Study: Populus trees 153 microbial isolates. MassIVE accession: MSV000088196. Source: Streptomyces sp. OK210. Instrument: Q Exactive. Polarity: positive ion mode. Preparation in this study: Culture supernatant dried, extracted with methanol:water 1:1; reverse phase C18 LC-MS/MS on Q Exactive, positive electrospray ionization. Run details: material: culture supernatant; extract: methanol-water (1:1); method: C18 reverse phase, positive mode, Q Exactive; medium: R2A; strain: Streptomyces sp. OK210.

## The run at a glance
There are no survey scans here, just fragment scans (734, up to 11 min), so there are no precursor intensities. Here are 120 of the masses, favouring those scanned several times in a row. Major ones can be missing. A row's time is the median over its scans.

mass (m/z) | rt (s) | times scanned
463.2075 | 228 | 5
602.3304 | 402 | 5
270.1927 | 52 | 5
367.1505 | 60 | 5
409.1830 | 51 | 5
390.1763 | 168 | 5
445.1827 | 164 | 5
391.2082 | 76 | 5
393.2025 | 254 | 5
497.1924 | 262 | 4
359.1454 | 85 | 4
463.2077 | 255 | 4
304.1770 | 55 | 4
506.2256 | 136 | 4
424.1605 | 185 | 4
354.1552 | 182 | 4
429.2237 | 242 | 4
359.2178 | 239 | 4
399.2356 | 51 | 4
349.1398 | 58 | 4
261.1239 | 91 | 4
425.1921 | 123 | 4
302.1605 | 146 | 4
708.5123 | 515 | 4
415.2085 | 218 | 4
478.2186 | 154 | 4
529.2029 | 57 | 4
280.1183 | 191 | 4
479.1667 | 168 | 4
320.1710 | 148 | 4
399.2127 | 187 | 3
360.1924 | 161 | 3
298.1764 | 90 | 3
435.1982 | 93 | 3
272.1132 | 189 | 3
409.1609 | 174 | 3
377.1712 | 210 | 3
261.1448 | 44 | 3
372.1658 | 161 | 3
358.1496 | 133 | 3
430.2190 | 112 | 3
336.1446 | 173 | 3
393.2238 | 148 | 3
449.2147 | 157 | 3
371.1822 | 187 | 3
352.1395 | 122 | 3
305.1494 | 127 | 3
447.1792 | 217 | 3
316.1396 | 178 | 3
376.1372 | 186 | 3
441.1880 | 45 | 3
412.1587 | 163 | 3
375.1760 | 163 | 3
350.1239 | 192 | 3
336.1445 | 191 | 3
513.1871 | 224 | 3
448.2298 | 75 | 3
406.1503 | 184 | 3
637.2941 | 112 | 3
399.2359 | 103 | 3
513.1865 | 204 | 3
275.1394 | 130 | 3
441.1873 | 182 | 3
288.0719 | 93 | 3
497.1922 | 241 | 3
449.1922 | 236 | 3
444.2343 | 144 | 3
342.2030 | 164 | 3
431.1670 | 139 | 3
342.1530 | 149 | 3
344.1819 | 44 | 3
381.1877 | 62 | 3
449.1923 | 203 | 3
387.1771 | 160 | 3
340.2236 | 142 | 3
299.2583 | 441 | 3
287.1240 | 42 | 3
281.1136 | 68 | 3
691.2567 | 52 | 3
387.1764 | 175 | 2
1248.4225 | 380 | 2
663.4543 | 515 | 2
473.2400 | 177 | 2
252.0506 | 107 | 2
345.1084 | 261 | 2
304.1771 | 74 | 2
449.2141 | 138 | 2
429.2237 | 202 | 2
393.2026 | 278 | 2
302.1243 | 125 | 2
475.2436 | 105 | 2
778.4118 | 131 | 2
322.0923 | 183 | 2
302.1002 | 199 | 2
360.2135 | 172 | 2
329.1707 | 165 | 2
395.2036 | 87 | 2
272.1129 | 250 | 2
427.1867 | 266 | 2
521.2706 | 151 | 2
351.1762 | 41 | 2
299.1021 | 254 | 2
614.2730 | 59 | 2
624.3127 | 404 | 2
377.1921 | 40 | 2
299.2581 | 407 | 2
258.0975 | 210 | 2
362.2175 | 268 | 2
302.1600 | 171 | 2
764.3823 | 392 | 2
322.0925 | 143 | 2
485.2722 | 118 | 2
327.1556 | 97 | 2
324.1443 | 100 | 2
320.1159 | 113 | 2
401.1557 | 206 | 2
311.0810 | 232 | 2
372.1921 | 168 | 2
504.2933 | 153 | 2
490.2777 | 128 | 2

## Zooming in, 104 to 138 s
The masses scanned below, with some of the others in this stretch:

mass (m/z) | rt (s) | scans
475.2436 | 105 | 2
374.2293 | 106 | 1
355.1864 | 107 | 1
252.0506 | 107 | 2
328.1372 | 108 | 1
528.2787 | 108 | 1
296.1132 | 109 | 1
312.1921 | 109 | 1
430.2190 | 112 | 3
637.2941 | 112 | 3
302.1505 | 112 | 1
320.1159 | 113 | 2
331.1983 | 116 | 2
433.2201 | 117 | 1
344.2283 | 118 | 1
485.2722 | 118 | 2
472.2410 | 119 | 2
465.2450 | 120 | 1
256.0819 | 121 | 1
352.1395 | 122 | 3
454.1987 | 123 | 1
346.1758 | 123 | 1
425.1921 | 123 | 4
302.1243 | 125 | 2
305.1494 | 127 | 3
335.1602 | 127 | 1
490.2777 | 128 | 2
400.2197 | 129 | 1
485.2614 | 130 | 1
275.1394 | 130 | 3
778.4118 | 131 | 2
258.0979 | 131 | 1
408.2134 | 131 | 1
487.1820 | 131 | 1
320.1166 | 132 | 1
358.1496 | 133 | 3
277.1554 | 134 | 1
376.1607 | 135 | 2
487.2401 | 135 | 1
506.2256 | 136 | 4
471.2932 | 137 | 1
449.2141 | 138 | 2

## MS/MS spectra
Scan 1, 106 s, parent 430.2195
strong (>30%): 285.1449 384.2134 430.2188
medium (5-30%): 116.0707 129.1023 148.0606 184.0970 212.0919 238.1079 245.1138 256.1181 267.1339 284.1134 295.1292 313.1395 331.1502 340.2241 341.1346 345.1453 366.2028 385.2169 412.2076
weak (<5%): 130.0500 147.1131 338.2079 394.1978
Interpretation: Ion C19H32N3O8+, likely [M+H]+ of C19H31N3O8; structure open. Class: Carboxylic acids and derivatives.
Peak assignments:
- 116.0707 C5H10NO2+
- 129.1023 C6H13N2O+
- 130.0500 C5H8NO3+
- 147.1131 C6H15N2O2+
- 148.0606 C5H10NO4+
- 184.0970 C9H14NO3+
- 212.0919 C10H14NO4+
- 238.1079 C12H16NO4+
- 245.1138 C10H17N2O5+
- 256.1181 C12H18NO5+
- 267.1339 C13H19N2O4+
- 284.1134 C13H18NO6+
- 285.1449 C13H21N2O5+
- 295.1292 C14H19N2O5+
- 313.1395 C14H21N2O6+
- 331.1502 C14H23N2O7+ loss of C5H9NO
- 338.2079 C17H28N3O4+ loss of C2H4O4
- 340.2241 C17H30N3O4+ loss of C2H2O4
- 341.1346 C15H21N2O7+ loss of C4H11NO
- 345.1453 C18H21N2O5+
- 366.2028 C18H28N3O5+ loss of CH2O2 + H2O
- 384.2134 C18H30N3O6+ loss of CH2O2
- 394.1978 C19H28N3O6+ loss of 2 H2O
- 412.2076 C19H30N3O7+ loss of H2O
- 430.2188 C19H32N3O8+ precursor

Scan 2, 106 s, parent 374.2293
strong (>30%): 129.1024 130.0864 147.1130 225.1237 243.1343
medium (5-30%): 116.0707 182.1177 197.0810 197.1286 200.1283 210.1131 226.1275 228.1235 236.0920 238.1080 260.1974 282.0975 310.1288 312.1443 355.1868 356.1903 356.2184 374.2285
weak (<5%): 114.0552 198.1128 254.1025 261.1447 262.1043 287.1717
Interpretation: Ion C17H32N3O6+, likely [M+H]+ of C17H31N3O6; structure open.
Peak assignments:
- 114.0552 C5H8NO2+
- 116.0707 C5H10NO2+
- 129.1024 C6H13N2O+
- 130.0864 C6H12NO2+
- 147.1130 C6H15N2O2+
- 182.1177 C10H16NO2+
- 197.0810 C10H13O4+
- 197.1286 C10H17N2O2+
- 198.1128 C10H16NO3+
- 200.1283 C10H18NO3+
- 210.1131 C11H16NO3+
- 225.1237 C11H17N2O3+
- 228.1235 C11H18NO4+
- 243.1343 C11H19N2O4+
- 260.1974 C12H26N3O3+
- 261.1447 C11H21N2O5+
- 262.1043 C9H16N3O6+
- 356.2184 C17H30N3O5+ loss of H2O
- 374.2285 C17H32N3O6+ precursor

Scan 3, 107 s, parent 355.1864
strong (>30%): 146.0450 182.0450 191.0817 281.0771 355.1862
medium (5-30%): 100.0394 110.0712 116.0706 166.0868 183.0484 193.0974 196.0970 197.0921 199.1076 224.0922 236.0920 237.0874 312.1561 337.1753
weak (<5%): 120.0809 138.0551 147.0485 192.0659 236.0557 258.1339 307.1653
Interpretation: Ion C17H27N2O6+, likely [M+H]+ of C17H26N2O6; structure open.
Peak assignments:
- 100.0394 C4H6NO2+
- 116.0706 C5H10NO2+
- 120.0809 C8H10N+
- 138.0551 C7H8NO2+
- 146.0450 C5H8NO4+
- 166.0868 C9H12NO2+
- 182.0450 C8H8NO4+
- 191.0817 C10H11N2O2+
- 192.0659 C10H10NO3+
- 193.0974 C10H13N2O2+
- 196.0970 C10H14NO3+
- 197.0921 C9H13N2O3+
- 199.1076 C9H15N2O3+
- 224.0922 C11H14NO4+
- 236.0920 C12H14NO4+
- 237.0874 C11H13N2O4+
- 258.1339 C12H20NO5+ loss of C5H7NO
- 307.1653 C16H23N2O4+ loss of CH4O2
- 337.1753 C17H25N2O5+ loss of H2O
- 355.1862 C17H27N2O6+ precursor

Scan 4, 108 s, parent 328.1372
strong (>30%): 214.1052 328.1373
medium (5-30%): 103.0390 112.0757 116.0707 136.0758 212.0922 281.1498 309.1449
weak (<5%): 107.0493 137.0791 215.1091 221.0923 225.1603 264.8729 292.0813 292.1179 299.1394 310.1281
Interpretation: Ion C13H23NNaO7+, likely [M+Na]+ of C13H23NO7; structure open. Another ion of the same compound would help confirm this.
Peak assignments:
- 103.0390 C4H7O3+
- 107.0493 C7H7O+
- 112.0757 C6H10NO+
- 116.0707 C5H10NO2+
- 136.0758 C8H10NO+
- 212.0922 C10H14NO4+
- 214.1052 C8H17NNaO4+
- 328.1373 C13H23NNaO7+ precursor

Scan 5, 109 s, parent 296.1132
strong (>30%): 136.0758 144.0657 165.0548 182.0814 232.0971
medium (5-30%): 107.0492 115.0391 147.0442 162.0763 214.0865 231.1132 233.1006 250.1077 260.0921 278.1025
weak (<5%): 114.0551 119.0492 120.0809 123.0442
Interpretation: Ion C14H18NO6+, likely [M+H]+ of C14H17NO6; structure open. Class: Carboxylic acids and derivatives.
Peak assignments:
- 107.0492 C7H7O+
- 114.0551 C5H8NO2+
- 115.0391 C5H7O3+
- 119.0492 C8H7O+
- 120.0809 C8H10N+
- 123.0442 C7H7O2+
- 136.0758 C8H10NO+
- 144.0657 C6H10NO3+
- 147.0442 C9H7O2+
- 162.0763 C6H12NO4+
- 165.0548 C9H9O3+
- 182.0814 C9H12NO3+
- 214.0865 C13H12NO2+
- 232.0971 C13H14NO3+ loss of CH2O2 + H2O
- 250.1077 C13H16NO4+ loss of CH2O2
- 260.0921 C14H14NO4+ loss of 2 H2O
- 278.1025 C14H16NO5+ loss of H2O
Ranked candidates for C14H17NO6 [M+H]+:
- CC(CC(=O)O)C(=O)NC(Cc1ccc(O)cc1)C(=O)O 0.18
- O=C(O)CCCC(=O)NC(Cc1ccc(O)cc1)C(=O)O (in silico) 0.12
- not listed 0.70

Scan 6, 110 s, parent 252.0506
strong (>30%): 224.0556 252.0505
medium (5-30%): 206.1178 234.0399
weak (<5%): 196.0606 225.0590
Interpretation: Best ion formula, uncertain: C11H10NO6+.
Peak assignments:
- 196.0606 C9H10NO4+ loss of C2O2
- 224.0556 C10H10NO5+ loss of CO
- 234.0399 C11H8NO5+ loss of H2O
- 252.0505 C11H10NO6+ precursor

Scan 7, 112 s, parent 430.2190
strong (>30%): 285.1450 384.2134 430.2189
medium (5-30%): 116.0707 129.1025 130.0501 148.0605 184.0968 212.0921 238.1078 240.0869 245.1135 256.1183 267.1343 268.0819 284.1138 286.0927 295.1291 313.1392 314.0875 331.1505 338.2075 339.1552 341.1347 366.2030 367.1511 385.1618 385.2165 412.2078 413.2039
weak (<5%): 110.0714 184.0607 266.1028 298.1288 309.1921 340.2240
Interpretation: Ion C19H32N3O8+, likely [M+H]+ of C19H31N3O8; structure open. Class: Carboxylic acids and derivatives.
Peak assignments:
- 110.0714 C5H8N3+
- 116.0707 C5H10NO2+
- 129.1025 C6H13N2O+
- 130.0501 C5H8NO3+
- 148.0605 C5H10NO4+
- 184.0607 C8H10NO4+
- 184.0968 C9H14NO3+
- 212.0921 C10H14NO4+
- 238.1078 C12H16NO4+
- 240.0869 C11H14NO5+
- 245.1135 C10H17N2O5+
- 256.1183 C12H18NO5+
- 266.1028 C13H16NO5+
- 267.1343 C13H19N2O4+
- 268.0819 C12H14NO6+
- 284.1138 C13H18NO6+
- 285.1450 C13H21N2O5+
- 286.0927 C12H16NO7+
- 295.1291 C14H19N2O5+
- 298.1288 C14H20NO6+
- 309.1921 C14H29O7+
- 313.1392 C14H21N2O6+
- 314.0875 C13H16NO8+
- 331.1505 C14H23N2O7+ loss of C5H9NO
- 338.2075 C17H28N3O4+ loss of C2H4O4
- 339.1552 C16H23N2O6+ loss of C3H9NO2
- 340.2240 C17H30N3O4+ loss of C2H2O4
- 341.1347 C15H21N2O7+ loss of C4H11NO
- 366.2030 C18H28N3O5+ loss of CH2O2 + H2O
- 367.1511 C17H23N2O7+
- 384.2134 C18H30N3O6+ loss of CH2O2
- 385.1618 C17H25N2O8+ loss of C2H7N
- 412.2078 C19H30N3O7+ loss of H2O
- 430.2189 C19H32N3O8+ precursor

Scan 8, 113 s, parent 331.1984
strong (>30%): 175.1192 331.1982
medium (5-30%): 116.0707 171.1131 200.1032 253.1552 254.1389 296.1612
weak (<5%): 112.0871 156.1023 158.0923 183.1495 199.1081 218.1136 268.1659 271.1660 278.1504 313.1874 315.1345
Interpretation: Ion C14H27N4O5+, likely [M+H]+ of C14H26N4O5; structure open.
Peak assignments:
- 112.0871 C5H10N3+
- 116.0707 C5H10NO2+
- 156.1023 C8H14NO2+
- 158.0923 C6H12N3O2+
- 171.1131 C8H15N2O2+
- 175.1192 C6H15N4O2+
- 183.1495 C10H19N2O+
- 199.1081 C9H15N2O3+
- 200.1032 C8H14N3O3+
- 218.1136 C8H16N3O4+
- 253.1552 C13H21N2O3+ loss of CH6N2O2
- 254.1389 C13H20NO4+ loss of CH7N3O
- 268.1659 C13H22N3O3+ loss of CH5NO2
- 271.1660 C13H23N2O4+ loss of CH4N2O
- 278.1504 C14H20N3O3+ loss of 2 H2O + NH3
- 296.1612 C14H22N3O4+ loss of H2O + NH3
- 313.1874 C14H25N4O4+ loss of H2O
- 331.1982 C14H27N4O5+ precursor

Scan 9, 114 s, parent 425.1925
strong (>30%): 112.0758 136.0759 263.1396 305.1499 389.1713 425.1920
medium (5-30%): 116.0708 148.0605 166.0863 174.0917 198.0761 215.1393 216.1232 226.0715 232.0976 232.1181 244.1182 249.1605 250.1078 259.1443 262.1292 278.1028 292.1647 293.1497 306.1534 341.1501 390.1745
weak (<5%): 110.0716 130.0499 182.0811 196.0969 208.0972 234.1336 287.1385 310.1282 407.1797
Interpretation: Ion C20H29N2O8+, likely [M+H]+ of C20H28N2O8; structure open.
Peak assignments:
- 112.0758 C6H10NO+
- 116.0708 C5H10NO2+
- 130.0499 C5H8NO3+
- 136.0759 C8H10NO+
- 148.0605 C5H10NO4+
- 166.0863 C9H12NO2+
- 174.0917 C11H12NO+
- 182.0811 C9H12NO3+
- 196.0969 C10H14NO3+
- 198.0761 C9H12NO4+
- 208.0972 C11H14NO3+
- 215.1393 C10H19N2O3+
- 216.1232 C10H18NO4+
- 226.0715 C10H12NO5+
- 232.0976 C13H14NO3+
- 232.1181 C10H18NO5+
- 234.1336 C10H20NO5+
- 244.1182 C11H18NO5+
- 249.1605 C14H21N2O2+
- 250.1078 C13H16NO4+
- 259.1443 C15H19N2O2+
- 262.1292 C11H20NO6+
- 263.1396 C14H19N2O3+
- 278.1028 C14H16NO5+
- 287.1385 C16H19N2O3+
- 293.1497 C15H21N2O4+
- 305.1499 C16H21N2O4+
- 310.1282 C15H20NO6+
- 341.1501 C19H21N2O4+
- 389.1713 C20H25N2O6+ loss of 2 H2O
- 425.1920 C20H29N2O8+ precursor

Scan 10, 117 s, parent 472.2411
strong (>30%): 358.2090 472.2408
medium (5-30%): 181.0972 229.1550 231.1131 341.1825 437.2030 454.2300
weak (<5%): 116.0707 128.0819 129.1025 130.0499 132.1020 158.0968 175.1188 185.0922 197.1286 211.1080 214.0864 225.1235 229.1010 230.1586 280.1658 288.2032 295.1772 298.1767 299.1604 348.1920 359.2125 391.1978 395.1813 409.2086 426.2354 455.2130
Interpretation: Best ion formula, uncertain: C20H34N5O8+. This scan alone may not settle the call.
Peak assignments:
- 116.0707 C5H10NO2+
- 128.0819 C5H10N3O+
- 129.1025 C6H13N2O+
- 130.0499 C5H8NO3+
- 132.1020 C6H14NO2+
- 158.0968 C11H12N+
- 175.1188 C6H15N4O2+
- 181.0972 C9H13N2O2+
- 185.0922 C8H13N2O3+
- 197.1286 C10H17N2O2+
- 211.1080 C10H15N2O3+
- 214.0864 C13H12NO2+
- 225.1235 C11H17N2O3+
- 229.1550 C11H21N2O3+
- 231.1131 C13H15N2O2+
- 280.1658 C14H22N3O3+
- 288.2032 C12H26N5O3+
- 295.1772 C14H23N4O3+
- 298.1767 C14H24N3O4+
- 299.1604 C14H23N2O5+
- 341.1825 C15H25N4O5+
- 348.1920 C18H26N3O4+
- 358.2090 C15H28N5O5+
- 391.1978 C19H27N4O5+
- 395.1813 C19H27N2O7+ loss of CH7N3O
- 409.2086 C19H29N4O6+ loss of CH5NO2
- 426.2354 C19H32N5O6+ loss of CH2O2
- 437.2030 C20H29N4O7+ loss of H2O + NH3
- 454.2300 C20H32N5O7+ loss of H2O
- 455.2130 C20H31N4O8+ loss of NH3
- 472.2408 C20H34N5O8+ precursor

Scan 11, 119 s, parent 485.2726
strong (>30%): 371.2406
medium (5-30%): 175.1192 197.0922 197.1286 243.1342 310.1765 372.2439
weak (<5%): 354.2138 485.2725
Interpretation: Not annotated.

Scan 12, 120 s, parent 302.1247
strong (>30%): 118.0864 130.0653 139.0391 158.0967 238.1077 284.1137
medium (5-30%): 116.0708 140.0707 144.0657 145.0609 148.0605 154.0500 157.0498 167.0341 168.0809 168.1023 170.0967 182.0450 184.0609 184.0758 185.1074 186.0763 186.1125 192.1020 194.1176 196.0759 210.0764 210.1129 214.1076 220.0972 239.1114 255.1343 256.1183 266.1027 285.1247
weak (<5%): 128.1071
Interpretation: Ion C13H20NO7+, likely [M+H]+ of C13H19NO7; structure open.
Peak assignments:
- 116.0708 C5H10NO2+
- 118.0864 C5H12NO2+
- 128.1071 C7H14NO+
- 130.0653 C9H8N+
- 139.0391 C7H7O3+
- 140.0707 C7H10NO2+
- 144.0657 C6H10NO3+
- 148.0605 C5H10NO4+
- 154.0500 C7H8NO3+
- 157.0498 C7H9O4+
- 158.0967 C11H12N+
- 167.0341 C8H7O4+
- 168.0809 C12H10N+
- 168.1023 C9H14NO2+
- 170.0967 C12H12N+
- 182.0450 C8H8NO4+
- 184.0609 C8H10NO4+
- 184.0758 C12H10NO+
- 186.0763 C8H12NO4+
- 186.1125 C9H16NO3+
- 192.1020 C11H14NO2+
- 194.1176 C11H16NO2+
- 210.0764 C10H12NO4+ loss of C3H8O3
- 210.1129 C11H16NO3+ loss of C2H4O4
- 214.1076 C10H16NO4+ loss of C3H4O3
- 220.0972 C12H14NO3+
- 238.1077 C12H16NO4+ loss of CH2O2 + H2O
- 256.1183 C12H18NO5+ loss of CH2O2
- 266.1027 C13H16NO5+ loss of 2 H2O
- 284.1137 C13H18NO6+ loss of H2O

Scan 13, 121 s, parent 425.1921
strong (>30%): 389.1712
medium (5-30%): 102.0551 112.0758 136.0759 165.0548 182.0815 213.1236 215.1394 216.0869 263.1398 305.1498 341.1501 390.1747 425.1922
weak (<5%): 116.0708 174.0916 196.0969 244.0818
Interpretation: Ion C20H29N2O8+, likely [M+H]+ of C20H28N2O8; structure open. Class: Carboxylic acids and derivatives.
Peak assignments:
- 102.0551 C4H8NO2+
- 112.0758 C6H10NO+
- 116.0708 C5H10NO2+
- 136.0759 C8H10NO+
- 165.0548 C9H9O3+
- 174.0916 C11H12NO+
- 182.0815 C9H12NO3+
- 196.0969 C10H14NO3+
- 213.1236 C10H17N2O3+
- 215.1394 C10H19N2O3+
- 216.0869 C9H14NO5+
- 244.0818 C10H14NO6+
- 263.1398 C14H19N2O3+
- 305.1498 C16H21N2O4+
- 341.1501 C19H21N2O4+
- 389.1712 C20H25N2O6+ loss of 2 H2O
- 425.1922 C20H29N2O8+ precursor
Ranked candidates for C20H28N2O8 [M+H]+:
- O=C(O)C(Cc1ccccc1)NC(=O)C1CCCN1CC(=O)C(O)C(O)C(O)CO (in silico) 0.07
- O=C(O)C(Cc1ccccc1)NC(=O)C1CCCN1CC1(O)OC(CO)C(O)C1O (in silico) 0.06
- not listed 0.87

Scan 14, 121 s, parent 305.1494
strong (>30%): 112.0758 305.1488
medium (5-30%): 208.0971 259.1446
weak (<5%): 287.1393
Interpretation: The ion is C16H21N2O4+. Class: Carboxylic acids and derivatives. May be an in-source fragment.
Peak assignments:
- 112.0758 C6H10NO+
- 208.0971 C11H14NO3+ loss of C5H7NO
- 259.1446 C15H19N2O2+ loss of CH2O2
- 287.1393 C16H19N2O3+ loss of H2O
- 305.1488 C16H21N2O4+ precursor

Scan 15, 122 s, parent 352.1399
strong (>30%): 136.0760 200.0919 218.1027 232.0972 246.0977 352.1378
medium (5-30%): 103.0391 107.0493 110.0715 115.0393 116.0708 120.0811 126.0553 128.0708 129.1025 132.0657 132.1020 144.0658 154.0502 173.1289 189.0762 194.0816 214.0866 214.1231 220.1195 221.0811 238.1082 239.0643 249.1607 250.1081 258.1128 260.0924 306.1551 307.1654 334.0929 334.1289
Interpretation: Ion C17H22NO7+, likely [M+H]+ of C17H21NO7; structure open.
Peak assignments:
- 103.0391 C4H7O3+
- 107.0493 C7H7O+
- 115.0393 C5H7O3+
- 116.0708 C5H10NO2+
- 120.0811 C8H10N+
- 126.0553 C6H8NO2+
- 128.0708 C6H10NO2+
- 132.0657 C5H10NO3+
- 132.1020 C6H14NO2+
- 136.0760 C8H10NO+
- 144.0658 C6H10NO3+
- 154.0502 C7H8NO3+
- 189.0762 C8H13O5+
- 194.0816 C10H12NO3+
- 200.0919 C9H14NO4+
- 214.0866 C13H12NO2+
- 214.1231 C14H16NO+
- 218.1027 C9H16NO5+
- 221.0811 C12H13O4+
- 232.0972 C13H14NO3+
- 238.1082 C12H16NO4+
- 246.0977 C10H16NO6+
- 250.1081 C13H16NO4+
- 258.1128 C15H16NO3+ loss of C2H6O4
- 260.0924 C14H14NO4+ loss of C3H8O3
- 334.1289 C17H20NO6+ loss of H2O
- 352.1378 C17H22NO7+ precursor

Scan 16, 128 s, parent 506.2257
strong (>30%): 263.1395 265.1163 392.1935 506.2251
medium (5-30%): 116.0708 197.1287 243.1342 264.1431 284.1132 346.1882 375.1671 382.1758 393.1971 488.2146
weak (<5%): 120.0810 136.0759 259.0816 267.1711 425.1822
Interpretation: Best ion formula, uncertain: C23H32N5O8+.
Peak assignments:
- 116.0708 C5H10NO2+
- 120.0810 C8H10N+
- 136.0759 C8H10NO+
- 197.1287 C10H17N2O2+
- 243.1342 C11H19N2O4+
- 259.0816 C11H15O7+
- 263.1395 C14H19N2O3+
- 267.1711 C14H23N2O3+
- 284.1132 C13H18NO6+
- 346.1882 C17H24N5O3+
- 375.1671 C18H23N4O5+
- 382.1758 C21H24N3O4+
- 392.1935 C18H26N5O5+
- 425.1822 C22H25N4O5+
- 488.2146 C23H30N5O7+ loss of H2O
- 506.2251 C23H32N5O8+ precursor

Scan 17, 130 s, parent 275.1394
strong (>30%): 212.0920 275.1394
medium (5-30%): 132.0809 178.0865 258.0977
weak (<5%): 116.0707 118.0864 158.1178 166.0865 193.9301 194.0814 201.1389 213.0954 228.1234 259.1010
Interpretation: Best ion formula, uncertain: C15H19N2O3+. This scan alone may not settle the call.

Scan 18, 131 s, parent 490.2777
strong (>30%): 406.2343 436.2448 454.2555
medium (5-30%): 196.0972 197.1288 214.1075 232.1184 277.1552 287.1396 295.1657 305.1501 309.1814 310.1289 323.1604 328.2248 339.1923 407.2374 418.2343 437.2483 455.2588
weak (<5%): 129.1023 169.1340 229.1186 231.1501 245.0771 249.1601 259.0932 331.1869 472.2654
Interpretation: Best ion formula, uncertain: C22H40N3O9+. This scan alone may not settle the call.
Peak assignments:
- 129.1023 C6H13N2O+
- 169.1340 C9H17N2O+
- 196.0972 C10H14NO3+
- 197.1288 C10H17N2O2+
- 214.1075 C10H16NO4+
- 229.1186 C10H17N2O4+
- 231.1501 C14H19N2O+
- 232.1184 C10H18NO5+
- 245.0771 C9H13N2O6+
- 249.1601 C14H21N2O2+
- 259.0932 C10H15N2O6+
- 295.1657 C15H23N2O4+
- 309.1814 C16H25N2O4+
- 331.1869 C15H27N2O6+
- 339.1923 C17H27N2O5+
- 406.2343 C21H32N3O5+
- 418.2343 C22H32N3O5+
- 436.2448 C22H34N3O6+ loss of 3 H2O
- 454.2555 C22H36N3O7+ loss of 2 H2O
- 472.2654 C22H38N3O8+ loss of H2O

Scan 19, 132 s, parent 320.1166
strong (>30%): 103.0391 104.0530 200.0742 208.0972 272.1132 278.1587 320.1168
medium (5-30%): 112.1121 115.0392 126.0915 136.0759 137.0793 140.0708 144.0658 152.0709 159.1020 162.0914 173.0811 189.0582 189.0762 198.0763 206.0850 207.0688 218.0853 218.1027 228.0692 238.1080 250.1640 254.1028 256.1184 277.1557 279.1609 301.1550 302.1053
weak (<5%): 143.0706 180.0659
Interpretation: Neutral losses: H2O to 302.1053, CH4S to 272.1132. Small ions: 173.0811 C8H13O4+, 159.1020 C8H15O3+, 152.0709 C8H10NO2+, 144.0658 C6H10NO3+, 143.0706 C7H11O3+, 140.0708 C7H10NO2+, 136.0759 C8H10NO+, 126.0915 C7H12NO+, 115.0392 C5H7O3+, 112.1121 C7H14N+, 103.0391 C4H7O3+.

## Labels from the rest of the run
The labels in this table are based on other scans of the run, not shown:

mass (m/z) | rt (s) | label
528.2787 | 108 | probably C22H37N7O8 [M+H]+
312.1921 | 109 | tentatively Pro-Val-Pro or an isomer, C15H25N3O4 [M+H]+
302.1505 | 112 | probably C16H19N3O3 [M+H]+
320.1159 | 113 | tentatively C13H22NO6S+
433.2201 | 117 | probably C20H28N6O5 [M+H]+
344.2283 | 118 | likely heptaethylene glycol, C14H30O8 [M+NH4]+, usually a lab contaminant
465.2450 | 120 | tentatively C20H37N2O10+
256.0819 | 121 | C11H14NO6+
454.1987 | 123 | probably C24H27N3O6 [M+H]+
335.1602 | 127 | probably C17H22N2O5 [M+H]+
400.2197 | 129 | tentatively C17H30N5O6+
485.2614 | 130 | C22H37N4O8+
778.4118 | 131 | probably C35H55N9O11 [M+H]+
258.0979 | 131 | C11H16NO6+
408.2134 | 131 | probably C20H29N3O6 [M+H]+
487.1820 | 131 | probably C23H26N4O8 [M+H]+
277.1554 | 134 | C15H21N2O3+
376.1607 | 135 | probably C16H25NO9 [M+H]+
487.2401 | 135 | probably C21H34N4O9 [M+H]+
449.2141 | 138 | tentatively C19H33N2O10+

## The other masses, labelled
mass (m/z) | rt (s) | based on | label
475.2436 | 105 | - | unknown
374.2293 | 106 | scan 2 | probably C17H31N3O6 [M+H]+
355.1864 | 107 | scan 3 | probably C17H26N2O6 [M+H]+
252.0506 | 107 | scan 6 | tentatively C11H10NO6+
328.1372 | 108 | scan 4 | probably C13H23NO7 [M+Na]+
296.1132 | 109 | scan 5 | probably C14H17NO6 [M+H]+
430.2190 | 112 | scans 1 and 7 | probably C19H31N3O8 [M+H]+
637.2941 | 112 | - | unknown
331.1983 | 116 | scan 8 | probably C14H26N4O5 [M+H]+
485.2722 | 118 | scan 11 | unknown
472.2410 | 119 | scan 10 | tentatively C20H34N5O8+
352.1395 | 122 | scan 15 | probably C17H21NO7 [M+H]+
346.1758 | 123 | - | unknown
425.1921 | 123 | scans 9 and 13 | probably C20H28N2O8 [M+H]+
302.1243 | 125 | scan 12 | probably C13H19NO7 [M+H]+
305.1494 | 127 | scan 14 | C16H21N2O4+
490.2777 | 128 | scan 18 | tentatively C22H40N3O9+
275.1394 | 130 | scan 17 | tentatively C15H19N2O3+
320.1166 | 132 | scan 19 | unknown
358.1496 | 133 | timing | probably [M+H-H2O]+ of the molecule that gives 376.1607 (C16H25NO9)
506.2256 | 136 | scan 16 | tentatively C23H32N5O8+
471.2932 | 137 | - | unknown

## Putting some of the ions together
- At 135 s, 2 masses probably come from one molecule, C16H25NO9: 376.1607 [M+H]+ and 358.1496 [M+H-H2O]+.